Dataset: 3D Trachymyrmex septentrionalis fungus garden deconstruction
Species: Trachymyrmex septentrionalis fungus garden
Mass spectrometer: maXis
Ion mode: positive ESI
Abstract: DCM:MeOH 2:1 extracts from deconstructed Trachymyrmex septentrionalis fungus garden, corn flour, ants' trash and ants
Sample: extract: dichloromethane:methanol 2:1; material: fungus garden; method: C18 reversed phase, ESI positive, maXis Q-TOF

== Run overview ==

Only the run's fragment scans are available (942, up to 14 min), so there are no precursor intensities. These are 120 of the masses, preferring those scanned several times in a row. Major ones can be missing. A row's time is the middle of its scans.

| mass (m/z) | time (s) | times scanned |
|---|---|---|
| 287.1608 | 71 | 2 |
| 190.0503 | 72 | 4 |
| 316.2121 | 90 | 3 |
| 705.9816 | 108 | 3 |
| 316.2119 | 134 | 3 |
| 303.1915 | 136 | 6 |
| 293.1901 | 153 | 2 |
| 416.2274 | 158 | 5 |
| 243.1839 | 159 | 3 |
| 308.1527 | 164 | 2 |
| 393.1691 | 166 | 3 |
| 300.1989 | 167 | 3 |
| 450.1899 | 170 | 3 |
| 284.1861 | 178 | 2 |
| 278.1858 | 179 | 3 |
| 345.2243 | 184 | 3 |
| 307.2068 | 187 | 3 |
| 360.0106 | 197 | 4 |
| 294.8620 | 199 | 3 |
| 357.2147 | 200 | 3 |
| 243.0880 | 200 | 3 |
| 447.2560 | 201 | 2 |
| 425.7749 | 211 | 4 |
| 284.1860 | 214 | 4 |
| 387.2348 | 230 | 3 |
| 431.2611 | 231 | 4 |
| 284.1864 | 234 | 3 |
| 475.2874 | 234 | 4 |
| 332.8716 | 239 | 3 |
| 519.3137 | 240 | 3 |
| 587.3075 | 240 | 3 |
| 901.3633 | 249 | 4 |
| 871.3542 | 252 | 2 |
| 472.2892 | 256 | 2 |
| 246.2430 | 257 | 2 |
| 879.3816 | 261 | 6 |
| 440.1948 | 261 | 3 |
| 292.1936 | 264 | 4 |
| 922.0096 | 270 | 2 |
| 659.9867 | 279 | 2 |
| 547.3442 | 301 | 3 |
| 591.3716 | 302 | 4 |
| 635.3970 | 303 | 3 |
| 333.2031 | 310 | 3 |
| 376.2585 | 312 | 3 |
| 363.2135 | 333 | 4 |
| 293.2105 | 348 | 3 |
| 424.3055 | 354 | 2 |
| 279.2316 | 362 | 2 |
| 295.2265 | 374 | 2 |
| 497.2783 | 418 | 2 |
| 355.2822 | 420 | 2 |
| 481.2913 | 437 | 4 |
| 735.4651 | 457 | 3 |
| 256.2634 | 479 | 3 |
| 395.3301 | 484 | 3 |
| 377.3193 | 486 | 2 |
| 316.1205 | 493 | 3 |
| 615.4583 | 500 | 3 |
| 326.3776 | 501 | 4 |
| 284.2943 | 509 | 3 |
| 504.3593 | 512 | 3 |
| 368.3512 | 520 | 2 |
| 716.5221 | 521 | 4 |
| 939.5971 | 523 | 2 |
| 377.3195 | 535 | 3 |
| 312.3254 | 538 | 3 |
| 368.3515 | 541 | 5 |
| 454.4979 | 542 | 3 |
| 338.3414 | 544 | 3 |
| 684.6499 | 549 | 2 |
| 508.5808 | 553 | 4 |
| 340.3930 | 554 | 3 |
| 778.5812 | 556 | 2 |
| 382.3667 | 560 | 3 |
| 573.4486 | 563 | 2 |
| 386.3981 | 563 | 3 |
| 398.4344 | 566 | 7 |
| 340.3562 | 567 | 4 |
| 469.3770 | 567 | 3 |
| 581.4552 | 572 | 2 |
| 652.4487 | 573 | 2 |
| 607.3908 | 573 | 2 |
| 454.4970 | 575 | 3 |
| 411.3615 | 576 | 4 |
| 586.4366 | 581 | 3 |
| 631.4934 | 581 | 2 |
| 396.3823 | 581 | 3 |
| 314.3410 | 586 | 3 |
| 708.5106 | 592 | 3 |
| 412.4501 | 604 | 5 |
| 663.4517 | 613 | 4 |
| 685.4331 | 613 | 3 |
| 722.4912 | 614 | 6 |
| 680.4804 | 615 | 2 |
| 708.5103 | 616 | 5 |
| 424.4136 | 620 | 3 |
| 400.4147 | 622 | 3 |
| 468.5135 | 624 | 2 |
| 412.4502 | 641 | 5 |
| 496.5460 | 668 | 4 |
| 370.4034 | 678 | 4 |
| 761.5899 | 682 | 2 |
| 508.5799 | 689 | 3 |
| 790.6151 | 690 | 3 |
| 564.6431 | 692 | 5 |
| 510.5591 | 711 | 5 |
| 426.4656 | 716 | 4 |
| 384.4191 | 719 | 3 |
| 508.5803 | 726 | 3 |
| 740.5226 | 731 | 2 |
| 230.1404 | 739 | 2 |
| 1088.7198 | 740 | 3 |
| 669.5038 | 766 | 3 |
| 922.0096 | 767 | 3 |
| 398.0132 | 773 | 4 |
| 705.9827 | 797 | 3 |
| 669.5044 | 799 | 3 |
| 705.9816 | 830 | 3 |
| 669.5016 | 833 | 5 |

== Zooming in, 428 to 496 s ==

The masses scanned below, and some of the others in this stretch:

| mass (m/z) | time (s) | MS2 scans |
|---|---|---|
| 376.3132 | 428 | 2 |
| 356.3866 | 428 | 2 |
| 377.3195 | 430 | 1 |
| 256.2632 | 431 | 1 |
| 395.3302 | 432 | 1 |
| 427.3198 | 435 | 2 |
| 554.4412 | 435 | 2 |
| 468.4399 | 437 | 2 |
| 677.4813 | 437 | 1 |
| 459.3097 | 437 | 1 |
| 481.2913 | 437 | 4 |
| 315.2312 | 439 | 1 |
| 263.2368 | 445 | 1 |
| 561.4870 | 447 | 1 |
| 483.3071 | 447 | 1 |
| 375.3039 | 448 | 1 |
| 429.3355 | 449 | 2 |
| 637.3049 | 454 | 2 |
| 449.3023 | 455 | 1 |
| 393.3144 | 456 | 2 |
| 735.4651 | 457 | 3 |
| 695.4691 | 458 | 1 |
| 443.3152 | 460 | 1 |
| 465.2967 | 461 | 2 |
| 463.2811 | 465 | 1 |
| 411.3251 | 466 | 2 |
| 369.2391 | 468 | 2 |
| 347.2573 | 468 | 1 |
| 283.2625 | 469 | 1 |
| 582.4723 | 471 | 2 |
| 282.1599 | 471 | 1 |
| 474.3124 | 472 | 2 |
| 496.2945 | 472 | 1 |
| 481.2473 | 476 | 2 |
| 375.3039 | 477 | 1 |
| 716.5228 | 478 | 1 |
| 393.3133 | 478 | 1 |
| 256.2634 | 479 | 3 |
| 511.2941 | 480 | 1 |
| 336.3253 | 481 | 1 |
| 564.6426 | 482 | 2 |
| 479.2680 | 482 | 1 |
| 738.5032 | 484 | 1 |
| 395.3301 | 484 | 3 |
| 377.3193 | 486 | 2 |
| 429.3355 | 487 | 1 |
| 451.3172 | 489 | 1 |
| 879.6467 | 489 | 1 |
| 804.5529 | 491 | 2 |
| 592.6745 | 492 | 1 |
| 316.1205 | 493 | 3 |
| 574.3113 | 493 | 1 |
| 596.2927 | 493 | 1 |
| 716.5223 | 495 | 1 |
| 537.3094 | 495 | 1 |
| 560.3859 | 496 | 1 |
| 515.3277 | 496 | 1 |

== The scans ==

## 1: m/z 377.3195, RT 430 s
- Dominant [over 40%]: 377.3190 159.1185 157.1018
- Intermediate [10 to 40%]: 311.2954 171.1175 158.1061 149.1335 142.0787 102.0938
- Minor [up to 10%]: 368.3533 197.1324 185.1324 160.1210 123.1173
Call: Ion formula probably C28H41+.
Annotated peaks:
377.3190: precursor
197.1324: C15H17+
185.1324: C14H17+
171.1175: C13H15+
159.1185: C12H15+
157.1018: C12H13+
149.1335: C11H17+
142.0787: C11H10+•
123.1173: C9H15+

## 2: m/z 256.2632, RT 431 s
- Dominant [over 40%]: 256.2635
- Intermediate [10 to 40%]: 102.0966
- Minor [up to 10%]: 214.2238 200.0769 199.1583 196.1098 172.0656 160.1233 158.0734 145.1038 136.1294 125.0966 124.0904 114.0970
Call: Ion formula probably C16H34NO+. This scan alone may not settle the call.

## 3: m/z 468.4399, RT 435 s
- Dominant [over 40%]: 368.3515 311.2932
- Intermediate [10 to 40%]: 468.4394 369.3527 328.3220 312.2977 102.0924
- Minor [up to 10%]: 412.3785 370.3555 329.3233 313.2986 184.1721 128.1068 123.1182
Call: [M+H]+ of C29H57NO3; a weak lead is CCCCCCCCCCCCCCCCCC(=O)OCCN1C(C)(C)CC(O)CC1(C)C or something close to it. Class: Fatty Acyls.
Annotated peaks:
468.4394: precursor
368.3515: C23H46NO2+
328.3220: C20H42NO2+
123.1182: C9H15+
102.0924: C5H12NO+

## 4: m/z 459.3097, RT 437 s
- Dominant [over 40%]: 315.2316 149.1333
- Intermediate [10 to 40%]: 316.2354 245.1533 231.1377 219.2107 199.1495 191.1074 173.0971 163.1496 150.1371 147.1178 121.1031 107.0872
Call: Likely formula C28H42O5 ([M+H]+, ion C28H43O5+).
Annotated peaks:
315.2316: C21H31O2+
245.1533: C16H21O2+
231.1377: C15H19O2+
219.2107: C16H27+
199.1495: C15H19+
191.1074: C12H15O2+
173.0971: C12H13O+
163.1496: C12H19+
149.1333: C11H17+
147.1178: C11H15+
Ranked candidates for C28H42O5 [M+H]+:
Chaxine B, CC(C)C(C)C=CC(C)C1CCC2C(=CC(=O)OC3(C)CCC(O)CC3=O)C(=O)CCC21C: 19%
none of these: 81%

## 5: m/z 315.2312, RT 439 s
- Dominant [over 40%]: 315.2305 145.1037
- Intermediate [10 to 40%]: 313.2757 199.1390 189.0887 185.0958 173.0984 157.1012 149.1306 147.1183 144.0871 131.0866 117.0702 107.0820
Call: Composition C21H31O2+; not identified further.

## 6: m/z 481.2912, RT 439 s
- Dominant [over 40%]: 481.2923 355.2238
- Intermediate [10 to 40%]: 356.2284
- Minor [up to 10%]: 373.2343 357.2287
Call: Comes out with scan 4, and the two masses fit one molecule, C28H42O5, as [M+H]+ there and [M+Na]+ here. So this ion is probably C28H42NaO5+.
Annotated peaks:
481.2923: precursor
373.2343: C21H34NaO4+
355.2238: C21H32NaO3+
Ranked candidates for C28H42O5 [M+Na]+:
Chaxine B, CC(C)C(C)C=CC(C)C1CCC2C(=CC(=O)OC3(C)CCC(O)CC3=O)C(=O)CCC21C: 29%
none of these: 71%

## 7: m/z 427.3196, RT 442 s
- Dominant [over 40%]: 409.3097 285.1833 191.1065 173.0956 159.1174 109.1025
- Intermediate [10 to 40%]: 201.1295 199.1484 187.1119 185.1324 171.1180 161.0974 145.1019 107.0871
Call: Precursor loses H2O to 409.3097. Fragments with one fitting formula: 171.1180 C13H15+, 159.1174 C12H15+, 145.1019 C11H13+, 109.1025 C8H13+.

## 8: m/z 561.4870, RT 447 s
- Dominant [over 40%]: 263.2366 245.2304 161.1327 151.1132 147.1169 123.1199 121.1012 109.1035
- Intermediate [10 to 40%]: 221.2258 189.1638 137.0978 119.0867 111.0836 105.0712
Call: Composition C36H65O4+; not identified further.
Annotated peaks:
263.2366: C18H31O+
221.2258: C16H29+
189.1638: C14H21+
161.1327: C12H17+
151.1132: C10H15O+
147.1169: C11H15+
121.1012: C9H13+
119.0867: C9H11+
105.0712: C8H9+

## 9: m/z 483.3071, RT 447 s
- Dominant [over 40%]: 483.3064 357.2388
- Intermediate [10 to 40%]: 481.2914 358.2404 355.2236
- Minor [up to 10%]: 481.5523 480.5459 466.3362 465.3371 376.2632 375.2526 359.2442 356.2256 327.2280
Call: Ion formula probably C28H44NaO5+.
Annotated peaks:
483.3064: precursor
357.2388: C21H34NaO3+
355.2236: C21H32NaO3+
Ranked candidates for C28H44O5 [M+Na]+:
Chaxine D, CC(C)C(C)CCC(C)C1CCC2C(=CC(=O)OC3(C)CCC(O)CC3=O)C(=O)CCC21C: 23%
none of these: 77%

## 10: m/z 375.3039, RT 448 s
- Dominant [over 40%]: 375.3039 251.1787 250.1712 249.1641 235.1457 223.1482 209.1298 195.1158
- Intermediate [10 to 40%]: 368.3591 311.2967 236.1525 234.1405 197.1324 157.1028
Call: Ion formula probably C28H39+. This scan alone may not settle the call.
Annotated peaks:
375.3039: precursor
251.1787: C19H23+
250.1712: C19H22+•
249.1641: C19H21+
234.1405: C18H18+•
223.1482: C17H19+
197.1324: C15H17+
157.1028: C12H13+

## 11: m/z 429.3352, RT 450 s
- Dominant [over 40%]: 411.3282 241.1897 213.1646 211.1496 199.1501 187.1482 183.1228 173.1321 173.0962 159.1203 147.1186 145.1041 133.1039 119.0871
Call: Likely formula C28H44O3 ([M+H]+, ion C28H45O3+). Class: Steroids and steroid derivatives.
Annotated peaks:
411.3282: C28H43O2+ (loss of H2O)
213.1646: C16H21+
211.1496: C16H19+
199.1501: C15H19+
187.1482: C14H19+
173.1321: C13H17+
173.0962: C12H13O+
119.0871: C9H11+

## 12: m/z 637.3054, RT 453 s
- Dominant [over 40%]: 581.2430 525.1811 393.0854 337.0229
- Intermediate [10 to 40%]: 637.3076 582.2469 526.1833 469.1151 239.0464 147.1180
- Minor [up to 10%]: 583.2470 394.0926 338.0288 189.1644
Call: Ion formula probably C33H51O8P2+.
Annotated peaks:
637.3076: precursor
581.2430: C29H43O8P2+ (loss of C4H8)
525.1811: C25H35O8P2+
393.0854: C15H23O8P2+
147.1180: C11H15+
Ranked candidates for C33H50O8P2 [M+H]+:
CC(C)(C)c1ccc(OP2(=O)OCC3(CO2)COP(=O)(Oc2ccc(C(C)(C)C)cc2C(C)(C)C)OC3)c(C(C)(C)C)c1: 47%
none of these: 53%

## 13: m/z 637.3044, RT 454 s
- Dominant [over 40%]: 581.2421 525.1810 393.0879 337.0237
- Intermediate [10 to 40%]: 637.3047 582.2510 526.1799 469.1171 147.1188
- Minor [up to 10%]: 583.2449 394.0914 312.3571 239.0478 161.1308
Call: Ion formula probably C33H51O8P2+.
Annotated peaks:
637.3047: precursor
582.2510: C29H44O8P2+•
581.2421: C29H43O8P2+ (loss of C4H8)
525.1810: C25H35O8P2+
469.1171: C21H27O8P2+
393.0879: C15H23O8P2+
239.0478: C11H12O4P+
Ranked candidates for C33H50O8P2 [M+H]+:
CC(C)(C)c1ccc(OP2(=O)OCC3(CO2)COP(=O)(Oc2ccc(C(C)(C)C)cc2C(C)(C)C)OC3)c(C(C)(C)C)c1: 47%
none of these: 53%

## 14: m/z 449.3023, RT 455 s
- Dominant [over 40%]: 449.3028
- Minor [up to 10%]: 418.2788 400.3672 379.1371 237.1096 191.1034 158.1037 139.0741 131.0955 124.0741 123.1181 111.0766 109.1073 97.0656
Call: Ion formula probably C28H42NaO3+. Another ion of the same compound would help confirm this.

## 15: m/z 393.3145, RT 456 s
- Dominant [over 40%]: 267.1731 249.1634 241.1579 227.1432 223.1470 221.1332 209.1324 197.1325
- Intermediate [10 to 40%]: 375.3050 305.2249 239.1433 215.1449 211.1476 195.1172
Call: Ion formula probably C28H41O+.
Annotated peaks:
375.3050: C28H39+ (loss of H2O)
249.1634: C19H21+
241.1579: C17H21O+
239.1433: C17H19O+
227.1432: C16H19O+
221.1332: C17H17+
215.1449: C15H19O+
211.1476: C16H19+
209.1324: C16H17+
197.1325: C15H17+
195.1172: C15H15+

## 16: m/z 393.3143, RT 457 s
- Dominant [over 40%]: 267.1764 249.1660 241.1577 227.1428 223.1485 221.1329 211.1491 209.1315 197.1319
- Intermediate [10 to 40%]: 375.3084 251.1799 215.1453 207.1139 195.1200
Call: Ion formula probably C28H41O+.

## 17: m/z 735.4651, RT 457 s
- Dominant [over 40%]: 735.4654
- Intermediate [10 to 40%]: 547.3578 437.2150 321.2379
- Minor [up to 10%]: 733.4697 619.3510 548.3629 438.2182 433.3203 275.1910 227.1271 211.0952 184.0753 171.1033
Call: Not annotated.

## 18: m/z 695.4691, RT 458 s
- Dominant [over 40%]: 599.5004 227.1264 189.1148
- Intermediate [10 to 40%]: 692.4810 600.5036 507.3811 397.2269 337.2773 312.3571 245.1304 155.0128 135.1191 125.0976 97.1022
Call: Fragments with one fitting formula: 125.0976 C8H13O+, 97.1022 C7H13+.

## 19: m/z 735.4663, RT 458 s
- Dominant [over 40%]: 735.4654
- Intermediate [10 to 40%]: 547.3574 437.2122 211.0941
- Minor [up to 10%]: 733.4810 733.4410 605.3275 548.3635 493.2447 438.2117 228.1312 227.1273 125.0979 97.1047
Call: Unknown.

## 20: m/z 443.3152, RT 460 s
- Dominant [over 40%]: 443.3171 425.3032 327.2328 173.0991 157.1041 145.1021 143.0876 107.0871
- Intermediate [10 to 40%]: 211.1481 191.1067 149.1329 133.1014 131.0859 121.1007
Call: Composition C28H43O4+; not identified further. This scan alone may not settle the call.

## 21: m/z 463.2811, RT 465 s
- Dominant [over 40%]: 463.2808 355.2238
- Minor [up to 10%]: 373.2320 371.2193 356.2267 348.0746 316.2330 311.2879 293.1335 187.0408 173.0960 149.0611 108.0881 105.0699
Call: Likely formula C28H40O4 ([M+Na]+, ion C28H40NaO4+).
Annotated peaks:
463.2808: precursor
355.2238: C21H32NaO3+
105.0699: C8H9+
Ranked candidates for C28H40O4 [M+Na]+:
Jiangxienone, CC(C)C(C)C=CC(C)C1CCC2C(=CC(=O)OC3(C)CCC=CC3=O)C(=O)CCC21C: 48%
none of these: 52%

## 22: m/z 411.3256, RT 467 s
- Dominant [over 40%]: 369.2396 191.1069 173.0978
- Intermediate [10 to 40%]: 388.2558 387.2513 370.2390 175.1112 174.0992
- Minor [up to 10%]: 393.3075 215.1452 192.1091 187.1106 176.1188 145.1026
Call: Likely formula C28H42O2 ([M+H]+, ion C28H43O2+). Class: Steroids and steroid derivatives. This scan alone may not settle the call.
Annotated peaks:
215.1452: C15H19O+
191.1069: C12H15O2+
175.1112: C12H15O+
173.0978: C12H13O+
145.1026: C11H13+
Ranked candidates:
CC(C)C(C)C=CC(C)C1CCC2C3=C(CCC21C)C1(C)CCC(O)CC1=CC3=O as [M+H]+: 15%
cyathisterone, CC(C)C(C)C=CC(C)C1CCC2C3=CC(=O)C4CC(=O)CCC4(C)C3CCC21C as [M+H]+: 9%
Ergosterol peroxide, CC(C)C(C)C=CC(C)C1CCC2C1(C)CCC1C23C=CC2(CC(O)CCC12C)OO3 as [M+H-H2O]+: 7%
CC(C)C(C)C=CC(C)C1CCC2C3=CC(=O)C4(O)CC=CCC4(C)C3CCC21C as [M+H]+: 5%
none of these: 64%

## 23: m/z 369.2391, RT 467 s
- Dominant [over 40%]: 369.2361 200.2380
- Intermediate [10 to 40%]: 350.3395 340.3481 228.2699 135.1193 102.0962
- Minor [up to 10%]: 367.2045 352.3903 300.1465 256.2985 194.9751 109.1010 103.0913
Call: Composition C22H34NaO3+; not identified further. Another ion of the same compound would help confirm this.

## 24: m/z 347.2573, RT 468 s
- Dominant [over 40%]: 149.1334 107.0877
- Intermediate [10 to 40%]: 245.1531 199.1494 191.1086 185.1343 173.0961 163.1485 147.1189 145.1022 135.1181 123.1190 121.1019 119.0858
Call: Likely formula C22H34O3 ([M+H]+, ion C22H35O3+).
Annotated peaks:
245.1531: C16H21O2+
199.1494: C15H19+
191.1086: C12H15O2+
185.1343: C14H17+
173.0961: C12H13O+
163.1485: C12H19+
149.1334: C11H17+
145.1022: C11H13+
135.1181: C10H15+
121.1019: C9H13+
119.0858: C9H11+
Ranked candidates for C22H34O3 [M+H]+:
Volemolide, COC12CCC3(C)C(CCC3C(C)C=CC(C)C(C)C)C1=CC(=O)O2: 35%
COC(=O)C1=CC(=O)CCC2(C)C1CCC2C(C)C=CC(C)C(C)C: 5%
Demethylincisterol A4, CCC(C=CC(C)C1CCC2C3=CC(=O)OC3(O)CCC21C)C(C)C: 3%
none of these: 57%

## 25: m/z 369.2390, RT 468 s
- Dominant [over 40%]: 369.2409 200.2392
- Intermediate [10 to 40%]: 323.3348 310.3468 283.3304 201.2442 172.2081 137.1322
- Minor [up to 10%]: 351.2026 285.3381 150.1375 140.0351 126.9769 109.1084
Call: Comes out with scan 24, and the two masses fit one molecule, C22H34O3, as [M+H]+ there and [M+Na]+ here. So this ion is probably C22H34NaO3+.

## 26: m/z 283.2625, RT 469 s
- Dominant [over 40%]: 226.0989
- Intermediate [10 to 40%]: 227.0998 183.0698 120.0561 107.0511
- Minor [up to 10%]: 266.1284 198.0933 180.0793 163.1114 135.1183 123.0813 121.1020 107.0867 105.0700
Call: Ion formula probably C18H35O2+. Some main peaks are unassigned, so the spectrum may be mixed.

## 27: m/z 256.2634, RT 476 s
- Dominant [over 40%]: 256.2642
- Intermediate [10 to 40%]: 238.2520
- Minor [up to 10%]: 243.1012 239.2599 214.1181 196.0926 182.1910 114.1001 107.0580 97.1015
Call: Ion formula probably C16H34NO+. This scan alone may not settle the call.

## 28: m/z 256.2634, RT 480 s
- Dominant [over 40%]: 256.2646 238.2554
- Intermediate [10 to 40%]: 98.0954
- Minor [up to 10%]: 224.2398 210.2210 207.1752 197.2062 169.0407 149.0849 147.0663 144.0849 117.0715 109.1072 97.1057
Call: Likely formula C16H33NO ([M+H]+, ion C16H34NO+).

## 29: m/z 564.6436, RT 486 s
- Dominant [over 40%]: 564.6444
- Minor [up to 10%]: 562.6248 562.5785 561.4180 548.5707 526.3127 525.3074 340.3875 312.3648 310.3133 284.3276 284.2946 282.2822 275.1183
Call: Ion formula probably C39H82N+.

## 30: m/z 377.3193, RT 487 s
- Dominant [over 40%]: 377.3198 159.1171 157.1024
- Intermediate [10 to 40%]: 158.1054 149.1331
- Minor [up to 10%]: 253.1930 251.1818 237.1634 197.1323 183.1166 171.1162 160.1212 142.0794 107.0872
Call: Ion formula probably C28H41+.
Annotated peaks:
377.3198: precursor
251.1818: C19H23+
237.1634: C18H21+
197.1323: C15H17+
183.1166: C14H15+
159.1171: C12H15+
157.1024: C12H13+
149.1331: C11H17+

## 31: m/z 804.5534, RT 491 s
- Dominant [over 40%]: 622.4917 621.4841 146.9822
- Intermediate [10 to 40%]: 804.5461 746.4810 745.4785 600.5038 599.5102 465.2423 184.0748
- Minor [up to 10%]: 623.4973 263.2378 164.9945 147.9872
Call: A weak lead: PC 36:4, C44H80NO8P, [M+Na]+.
Annotated peaks:
804.5461: precursor
745.4785: C41H71NaO8P+ (loss of C3H9N)
622.4917: C35H70NNaO4P+
600.5038: C38H66NO4+
263.2378: C18H31O+
146.9822: C2H5NaO4P+

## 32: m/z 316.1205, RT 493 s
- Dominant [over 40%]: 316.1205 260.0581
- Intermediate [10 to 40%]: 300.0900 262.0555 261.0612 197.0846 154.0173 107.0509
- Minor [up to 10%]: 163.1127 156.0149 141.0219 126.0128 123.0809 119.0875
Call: Likely Bumetrizole, Cc1cc(-n2nc3ccc(Cl)cc3n2)c(O)c(C(C)(C)C)c1 (C17H18ClN3O, [M+H]+). Class: Azoles.
Annotated peaks:
316.1205: precursor
300.0900: C16H15ClN3O+ (loss of CH4)
260.0581: C13H11ClN3O+ (piece *c1cc(C)cc(-n2nc3ccc(Cl)cc3n2)c1O)
197.0846: C10H14ClN2+
163.1127: C11H15O+ (piece *c1cc(C)cc(C(C)(C)C)c1O)
154.0173: C6H5ClN3+ (piece *n1nc2ccc(Cl)cc2n1)
141.0219: C6H6ClN2+
123.0809: C8H11O+
Ranked candidates for C17H18ClN3O [M+H]+:
Bumetrizole, Cc1cc(-n2nc3ccc(Cl)cc3n2)c(O)c(C(C)(C)C)c1: 89%
none of these: 11%

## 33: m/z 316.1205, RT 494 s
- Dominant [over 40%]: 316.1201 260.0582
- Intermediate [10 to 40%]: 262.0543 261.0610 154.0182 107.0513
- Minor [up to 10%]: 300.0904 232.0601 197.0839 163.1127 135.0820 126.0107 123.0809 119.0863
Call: Likely Bumetrizole, Cc1cc(-n2nc3ccc(Cl)cc3n2)c(O)c(C(C)(C)C)c1 (C17H18ClN3O, [M+H]+). Class: Azoles.
Annotated peaks:
316.1201: precursor
300.0904: C16H15ClN3O+ (loss of CH4)
260.0582: C13H11ClN3O+ (piece *c1cc(C)cc(-n2nc3ccc(Cl)cc3n2)c1O)
197.0839: C10H14ClN2+
163.1127: C11H15O+ (piece *c1cc(C)cc(C(C)(C)C)c1O)
126.0107: C6H5ClN+
123.0809: C8H11O+
119.0863: C9H11+
Ranked candidates for C17H18ClN3O [M+H]+:
Bumetrizole, Cc1cc(-n2nc3ccc(Cl)cc3n2)c(O)c(C(C)(C)C)c1: 88%
none of these: 12%

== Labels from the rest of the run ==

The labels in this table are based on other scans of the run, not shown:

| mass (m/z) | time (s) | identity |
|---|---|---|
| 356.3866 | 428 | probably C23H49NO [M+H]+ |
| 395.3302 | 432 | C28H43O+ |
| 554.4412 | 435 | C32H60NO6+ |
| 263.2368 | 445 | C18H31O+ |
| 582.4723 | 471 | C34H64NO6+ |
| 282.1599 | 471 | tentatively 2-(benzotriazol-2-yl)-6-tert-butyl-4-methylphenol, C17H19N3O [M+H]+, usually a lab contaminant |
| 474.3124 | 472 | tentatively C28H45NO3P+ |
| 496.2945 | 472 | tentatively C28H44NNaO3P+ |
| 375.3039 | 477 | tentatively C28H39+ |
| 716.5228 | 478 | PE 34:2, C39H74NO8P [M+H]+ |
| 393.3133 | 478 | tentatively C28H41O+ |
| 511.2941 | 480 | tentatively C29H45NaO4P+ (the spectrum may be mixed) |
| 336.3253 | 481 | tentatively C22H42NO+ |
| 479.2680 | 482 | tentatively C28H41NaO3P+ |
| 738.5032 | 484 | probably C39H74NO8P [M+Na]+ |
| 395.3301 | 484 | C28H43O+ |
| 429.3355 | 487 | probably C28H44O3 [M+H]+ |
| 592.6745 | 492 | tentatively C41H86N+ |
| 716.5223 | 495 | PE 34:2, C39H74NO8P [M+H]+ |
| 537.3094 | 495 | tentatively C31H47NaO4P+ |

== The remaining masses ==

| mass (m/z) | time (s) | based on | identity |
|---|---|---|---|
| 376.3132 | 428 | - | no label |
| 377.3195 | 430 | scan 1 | tentatively C28H41+ |
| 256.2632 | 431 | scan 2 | tentatively C16H34NO+ |
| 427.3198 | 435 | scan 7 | no label |
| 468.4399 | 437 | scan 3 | tentatively CCCCCCCCCCCCCCCCCC(=O)OCCN1C(C)(C)CC(O)CC1(C)C or an isomer, C29H57NO3 [M+H]+, usually a lab contaminant |
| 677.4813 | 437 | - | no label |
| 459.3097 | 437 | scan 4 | probably C28H42O5 [M+H]+ |
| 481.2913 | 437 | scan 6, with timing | probably [M+Na]+ of the molecule that gives 459.3097 (C28H42O5) |
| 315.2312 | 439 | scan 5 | probably C21H31O2+ |
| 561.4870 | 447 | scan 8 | C36H65O4+ |
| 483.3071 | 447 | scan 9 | tentatively C28H44NaO5+ |
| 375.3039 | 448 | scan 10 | tentatively C28H39+ |
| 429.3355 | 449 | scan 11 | probably C28H44O3 [M+H]+ |
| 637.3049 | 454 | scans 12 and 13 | tentatively C33H51O8P2+ |
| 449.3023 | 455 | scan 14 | tentatively C28H42NaO3+ |
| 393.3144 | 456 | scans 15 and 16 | tentatively C28H41O+ |
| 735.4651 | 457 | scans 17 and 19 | no label |
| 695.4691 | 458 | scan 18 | no label |
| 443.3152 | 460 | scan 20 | probably C28H43O4+ |
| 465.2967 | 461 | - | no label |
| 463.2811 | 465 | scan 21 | probably C28H40O4 [M+Na]+ |
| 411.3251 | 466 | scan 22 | probably C28H42O2 [M+H]+ |
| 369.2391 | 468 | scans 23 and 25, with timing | probably [M+Na]+ of the molecule that gives 347.2573 (C22H34O3) |
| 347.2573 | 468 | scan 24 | probably C22H34O3 [M+H]+ |
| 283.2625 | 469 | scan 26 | tentatively C18H35O2+ (the spectrum may be mixed) |
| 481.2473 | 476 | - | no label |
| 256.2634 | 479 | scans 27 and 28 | probably C16H33NO [M+H]+ |
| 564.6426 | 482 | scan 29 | tentatively C39H82N+ |
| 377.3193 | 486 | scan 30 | tentatively C28H41+ |
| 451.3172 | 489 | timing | probably [M+Na]+ of the molecule that gives 429.3355 (C28H44O3) |
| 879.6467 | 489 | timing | probably [2M+Na]+ of the molecule that gives 429.3355 (C28H44O3) |
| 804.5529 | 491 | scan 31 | tentatively PC 36:4, C44H80NO8P [M+Na]+ |
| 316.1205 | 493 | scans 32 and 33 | likely Bumetrizole, C17H18ClN3O [M+H]+, usually a lab contaminant |
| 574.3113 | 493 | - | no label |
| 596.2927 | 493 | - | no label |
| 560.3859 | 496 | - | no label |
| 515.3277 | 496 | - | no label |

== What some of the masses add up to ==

- At 437 s, 2 masses probably come from one molecule, C28H42O5: 459.3097 [M+H]+ and 481.2913 [M+Na]+.
- At 468 s, 2 masses probably come from one molecule, C22H34O3: 347.2573 [M+H]+ and 369.2391 [M+Na]+.
- At 487 s, 3 masses probably come from one molecule, C28H44O3: 429.3355 [M+H]+, 451.3172 [M+Na]+ and 879.6467 [2M+Na]+.